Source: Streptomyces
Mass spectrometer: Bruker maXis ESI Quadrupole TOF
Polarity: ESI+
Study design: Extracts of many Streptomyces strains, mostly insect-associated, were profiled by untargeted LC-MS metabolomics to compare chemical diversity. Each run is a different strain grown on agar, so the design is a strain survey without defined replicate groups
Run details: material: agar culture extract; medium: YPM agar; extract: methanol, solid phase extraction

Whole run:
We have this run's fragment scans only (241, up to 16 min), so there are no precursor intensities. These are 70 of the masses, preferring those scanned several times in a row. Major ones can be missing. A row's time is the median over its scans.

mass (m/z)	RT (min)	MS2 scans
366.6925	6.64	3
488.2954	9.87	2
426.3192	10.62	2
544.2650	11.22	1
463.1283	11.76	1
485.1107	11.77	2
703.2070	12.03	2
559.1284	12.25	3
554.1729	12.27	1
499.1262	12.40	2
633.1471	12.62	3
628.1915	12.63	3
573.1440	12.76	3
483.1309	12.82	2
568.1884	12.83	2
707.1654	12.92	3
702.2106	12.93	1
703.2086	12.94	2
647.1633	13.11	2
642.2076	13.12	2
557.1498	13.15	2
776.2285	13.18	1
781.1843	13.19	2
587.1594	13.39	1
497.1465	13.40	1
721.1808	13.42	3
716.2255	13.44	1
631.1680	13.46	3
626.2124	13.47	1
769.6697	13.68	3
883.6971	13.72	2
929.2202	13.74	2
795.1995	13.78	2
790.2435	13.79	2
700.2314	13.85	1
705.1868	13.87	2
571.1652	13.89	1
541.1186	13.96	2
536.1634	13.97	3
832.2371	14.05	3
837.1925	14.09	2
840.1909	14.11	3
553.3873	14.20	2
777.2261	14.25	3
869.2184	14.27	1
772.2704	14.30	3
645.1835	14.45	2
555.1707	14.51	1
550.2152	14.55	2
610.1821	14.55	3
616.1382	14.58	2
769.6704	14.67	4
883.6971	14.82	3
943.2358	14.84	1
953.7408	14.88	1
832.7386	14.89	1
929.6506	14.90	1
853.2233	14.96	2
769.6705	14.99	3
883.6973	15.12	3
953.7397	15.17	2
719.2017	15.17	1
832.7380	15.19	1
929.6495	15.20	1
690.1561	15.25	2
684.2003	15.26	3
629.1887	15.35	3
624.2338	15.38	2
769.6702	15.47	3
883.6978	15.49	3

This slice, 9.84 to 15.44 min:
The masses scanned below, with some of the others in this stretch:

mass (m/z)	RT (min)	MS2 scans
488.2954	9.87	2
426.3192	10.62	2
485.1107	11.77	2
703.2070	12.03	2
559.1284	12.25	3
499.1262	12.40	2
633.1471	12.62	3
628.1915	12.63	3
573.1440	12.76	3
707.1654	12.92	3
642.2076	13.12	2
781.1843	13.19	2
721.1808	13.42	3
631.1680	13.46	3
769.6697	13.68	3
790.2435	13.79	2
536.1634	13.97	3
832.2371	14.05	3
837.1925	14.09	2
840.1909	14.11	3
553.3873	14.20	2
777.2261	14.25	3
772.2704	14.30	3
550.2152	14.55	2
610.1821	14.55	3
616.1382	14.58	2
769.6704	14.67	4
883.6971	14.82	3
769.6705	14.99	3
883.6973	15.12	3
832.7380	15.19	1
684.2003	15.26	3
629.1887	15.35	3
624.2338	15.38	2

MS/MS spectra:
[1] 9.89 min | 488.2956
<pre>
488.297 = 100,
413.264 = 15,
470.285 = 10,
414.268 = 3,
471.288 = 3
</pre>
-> Likely glycocholic acid, CC(CCC(=O)NCC(=O)O)C1CCC2C3C(O)CC4CC(O)CCC4(C)C3CC(O)C12C or a close isomer (C26H43NO6, [M+Na]+). Confidence 0.81.
Assigned peaks:
- 488.297: C26H43NNaO6+ (precursor)
- 470.285: C26H41NNaO5+ loss of H2O
- 413.264: C24H38NaO4+ loss of C2H5NO2
Possible structures for C26H43NO6 [M+Na]+ (probability):
- glycocholic acid, CC(CCC(=O)NCC(=O)O)C1CCC2C3C(O)CC4CC(O)CCC4(C)C3CC(O)C12C 39%
- CC(CCC(=O)NCC(=O)O)C1CCC2C3CC(O)C4CC(O)CCC4(C)C3CC(O)C12C 11%
- CC(CCC(=O)NCC(=O)O)C1CCC2C3(O)CCC4CC(O)CCC4(C)C3CC(O)C12C 5%
- none of these 45%

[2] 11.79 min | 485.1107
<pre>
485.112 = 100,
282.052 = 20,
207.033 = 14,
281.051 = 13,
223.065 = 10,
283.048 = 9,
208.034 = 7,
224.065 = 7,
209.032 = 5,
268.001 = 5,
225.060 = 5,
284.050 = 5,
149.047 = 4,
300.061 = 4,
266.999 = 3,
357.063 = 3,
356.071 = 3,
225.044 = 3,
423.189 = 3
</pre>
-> Reads as siloxane background ion. Confidence 0.95.

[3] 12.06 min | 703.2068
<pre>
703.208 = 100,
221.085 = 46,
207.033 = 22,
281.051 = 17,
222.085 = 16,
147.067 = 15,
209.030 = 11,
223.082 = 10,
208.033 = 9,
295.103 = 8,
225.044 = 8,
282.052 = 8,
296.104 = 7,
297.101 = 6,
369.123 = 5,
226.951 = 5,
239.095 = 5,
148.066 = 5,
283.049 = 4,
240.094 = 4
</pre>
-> Reads as siloxane background ion. Confidence 0.95.

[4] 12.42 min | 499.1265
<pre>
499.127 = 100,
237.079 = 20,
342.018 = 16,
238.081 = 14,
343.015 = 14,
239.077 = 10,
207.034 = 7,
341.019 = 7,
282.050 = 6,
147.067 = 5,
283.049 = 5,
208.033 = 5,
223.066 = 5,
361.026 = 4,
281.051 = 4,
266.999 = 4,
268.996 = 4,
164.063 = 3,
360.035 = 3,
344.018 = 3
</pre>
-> Reads as metal adduct ion. Confidence 0.62.

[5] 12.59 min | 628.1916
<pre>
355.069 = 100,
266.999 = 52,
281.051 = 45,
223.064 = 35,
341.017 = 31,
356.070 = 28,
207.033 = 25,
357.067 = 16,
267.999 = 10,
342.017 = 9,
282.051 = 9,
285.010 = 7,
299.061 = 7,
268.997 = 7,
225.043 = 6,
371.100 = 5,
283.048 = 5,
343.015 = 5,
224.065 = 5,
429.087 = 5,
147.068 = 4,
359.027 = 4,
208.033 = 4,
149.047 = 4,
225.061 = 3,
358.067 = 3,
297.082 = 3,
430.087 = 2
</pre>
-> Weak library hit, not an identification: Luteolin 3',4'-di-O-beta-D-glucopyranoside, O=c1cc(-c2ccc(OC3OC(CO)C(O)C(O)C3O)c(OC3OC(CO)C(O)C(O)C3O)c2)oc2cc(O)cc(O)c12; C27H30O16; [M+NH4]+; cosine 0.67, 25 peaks.

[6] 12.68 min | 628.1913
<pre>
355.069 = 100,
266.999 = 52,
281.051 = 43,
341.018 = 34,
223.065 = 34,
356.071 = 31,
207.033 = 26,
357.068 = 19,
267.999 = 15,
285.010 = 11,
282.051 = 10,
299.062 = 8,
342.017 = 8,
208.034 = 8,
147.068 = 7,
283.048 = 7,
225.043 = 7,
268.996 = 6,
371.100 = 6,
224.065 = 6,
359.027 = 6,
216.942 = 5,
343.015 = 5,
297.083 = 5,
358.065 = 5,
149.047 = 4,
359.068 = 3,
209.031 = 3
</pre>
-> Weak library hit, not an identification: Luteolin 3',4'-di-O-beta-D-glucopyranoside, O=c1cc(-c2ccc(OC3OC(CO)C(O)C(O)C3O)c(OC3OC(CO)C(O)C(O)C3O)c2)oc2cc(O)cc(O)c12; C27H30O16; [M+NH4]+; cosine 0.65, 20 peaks.

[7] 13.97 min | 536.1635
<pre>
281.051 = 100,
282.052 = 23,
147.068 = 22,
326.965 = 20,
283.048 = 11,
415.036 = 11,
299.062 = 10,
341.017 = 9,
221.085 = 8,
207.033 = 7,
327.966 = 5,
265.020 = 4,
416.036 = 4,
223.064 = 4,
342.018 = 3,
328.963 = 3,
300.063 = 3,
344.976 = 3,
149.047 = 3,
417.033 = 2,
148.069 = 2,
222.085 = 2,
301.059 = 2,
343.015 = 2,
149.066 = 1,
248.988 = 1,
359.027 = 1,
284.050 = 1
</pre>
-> Reads as siloxane background ion. Confidence 0.95.

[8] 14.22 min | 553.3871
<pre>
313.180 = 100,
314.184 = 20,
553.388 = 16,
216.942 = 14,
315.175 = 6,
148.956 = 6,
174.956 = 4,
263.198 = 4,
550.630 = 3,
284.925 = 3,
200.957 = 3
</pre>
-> Ion formula probably C30H58NaO5S+. Confidence 0.71.
Assigned peaks:
- 553.388: C30H58NaO5S+ (precursor)
- 313.180: C15H30NaO3S+
Possible structures for C30H58O5S [M+Na]+ (probability):
- Didodecyl 3,3'-sulphinylbispropionate, CCCCCCCCCCCCOC(=O)CC[S+]([O-])CCC(=O)OCCCCCCCCCCCC 37%
- none of these 63%

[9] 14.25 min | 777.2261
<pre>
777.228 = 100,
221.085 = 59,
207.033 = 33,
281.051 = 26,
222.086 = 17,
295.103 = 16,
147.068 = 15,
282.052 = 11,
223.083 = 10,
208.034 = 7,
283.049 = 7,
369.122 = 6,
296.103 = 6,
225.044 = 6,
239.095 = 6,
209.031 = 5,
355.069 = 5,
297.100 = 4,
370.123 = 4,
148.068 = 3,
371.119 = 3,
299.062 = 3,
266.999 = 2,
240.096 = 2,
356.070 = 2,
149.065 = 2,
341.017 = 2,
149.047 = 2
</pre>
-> Reads as siloxane background ion. Confidence 0.95.

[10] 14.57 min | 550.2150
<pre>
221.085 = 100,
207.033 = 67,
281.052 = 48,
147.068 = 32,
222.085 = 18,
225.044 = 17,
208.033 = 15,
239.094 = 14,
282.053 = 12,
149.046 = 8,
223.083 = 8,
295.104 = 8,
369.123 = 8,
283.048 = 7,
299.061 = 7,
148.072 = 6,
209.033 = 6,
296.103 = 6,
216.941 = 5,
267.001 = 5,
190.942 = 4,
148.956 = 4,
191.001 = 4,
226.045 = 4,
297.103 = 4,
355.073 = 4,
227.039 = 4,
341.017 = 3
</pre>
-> Reads as siloxane background ion. Confidence 0.95.

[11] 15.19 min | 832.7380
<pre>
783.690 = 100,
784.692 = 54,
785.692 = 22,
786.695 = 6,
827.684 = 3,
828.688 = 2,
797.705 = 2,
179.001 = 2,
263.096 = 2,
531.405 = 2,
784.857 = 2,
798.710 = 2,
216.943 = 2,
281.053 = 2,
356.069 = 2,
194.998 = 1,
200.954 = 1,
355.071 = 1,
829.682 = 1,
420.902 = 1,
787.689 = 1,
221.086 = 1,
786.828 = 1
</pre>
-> Ion formula probably C52H98NO6+. Confidence 0.61.
Assigned peaks:
- 784.692: C50H90NO5+
- 783.690: C51H91O5+

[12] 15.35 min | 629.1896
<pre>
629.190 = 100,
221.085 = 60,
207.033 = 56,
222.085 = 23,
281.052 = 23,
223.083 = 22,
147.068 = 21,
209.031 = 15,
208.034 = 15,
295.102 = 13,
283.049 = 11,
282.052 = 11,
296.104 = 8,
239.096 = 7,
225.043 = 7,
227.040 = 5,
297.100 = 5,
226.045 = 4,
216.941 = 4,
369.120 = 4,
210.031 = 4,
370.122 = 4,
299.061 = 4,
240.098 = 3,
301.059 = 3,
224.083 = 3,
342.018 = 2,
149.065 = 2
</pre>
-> Reads as siloxane background ion. Confidence 0.95.

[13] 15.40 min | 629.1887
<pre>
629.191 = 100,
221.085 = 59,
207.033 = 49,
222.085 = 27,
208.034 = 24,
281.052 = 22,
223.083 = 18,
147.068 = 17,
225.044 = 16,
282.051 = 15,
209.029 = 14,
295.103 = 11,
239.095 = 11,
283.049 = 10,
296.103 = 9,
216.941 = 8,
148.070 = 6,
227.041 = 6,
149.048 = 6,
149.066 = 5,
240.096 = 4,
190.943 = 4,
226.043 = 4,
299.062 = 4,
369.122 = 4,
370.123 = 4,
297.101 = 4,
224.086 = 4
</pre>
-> Reads as siloxane background ion. Confidence 0.95.

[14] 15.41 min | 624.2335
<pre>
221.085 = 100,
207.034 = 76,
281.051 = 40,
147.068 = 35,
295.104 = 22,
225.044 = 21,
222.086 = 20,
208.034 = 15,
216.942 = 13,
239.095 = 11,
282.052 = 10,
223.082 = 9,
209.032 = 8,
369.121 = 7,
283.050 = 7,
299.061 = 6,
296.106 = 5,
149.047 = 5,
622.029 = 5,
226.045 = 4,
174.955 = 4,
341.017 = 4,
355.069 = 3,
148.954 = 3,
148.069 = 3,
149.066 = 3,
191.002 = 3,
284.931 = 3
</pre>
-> Reads as siloxane background ion. Confidence 0.95.

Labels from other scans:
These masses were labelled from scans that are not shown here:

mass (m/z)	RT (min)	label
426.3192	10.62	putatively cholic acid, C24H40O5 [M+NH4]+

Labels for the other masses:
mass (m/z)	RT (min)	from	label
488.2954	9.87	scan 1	likely glycocholic acid or an isomer, C26H43NO6 [M+Na]+
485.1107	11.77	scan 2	probably a siloxane background ion
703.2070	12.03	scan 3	probably a siloxane background ion
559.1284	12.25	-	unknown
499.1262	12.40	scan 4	probably a metal adduct ion
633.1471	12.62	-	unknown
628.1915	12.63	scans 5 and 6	unknown
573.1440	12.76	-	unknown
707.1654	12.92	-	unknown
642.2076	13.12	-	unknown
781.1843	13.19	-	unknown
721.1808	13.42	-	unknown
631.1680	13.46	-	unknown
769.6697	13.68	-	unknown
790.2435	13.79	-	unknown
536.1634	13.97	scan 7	probably a siloxane background ion
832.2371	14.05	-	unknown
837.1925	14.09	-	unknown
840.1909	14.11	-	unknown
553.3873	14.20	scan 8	tentatively C30H58NaO5S+
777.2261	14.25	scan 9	probably a siloxane background ion
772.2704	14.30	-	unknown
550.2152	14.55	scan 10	probably a siloxane background ion
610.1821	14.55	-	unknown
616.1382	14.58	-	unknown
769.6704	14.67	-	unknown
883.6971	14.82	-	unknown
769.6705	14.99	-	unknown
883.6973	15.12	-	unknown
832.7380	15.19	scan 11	tentatively C52H98NO6+
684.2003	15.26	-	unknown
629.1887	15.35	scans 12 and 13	probably a siloxane background ion
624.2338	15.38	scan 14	probably a siloxane background ion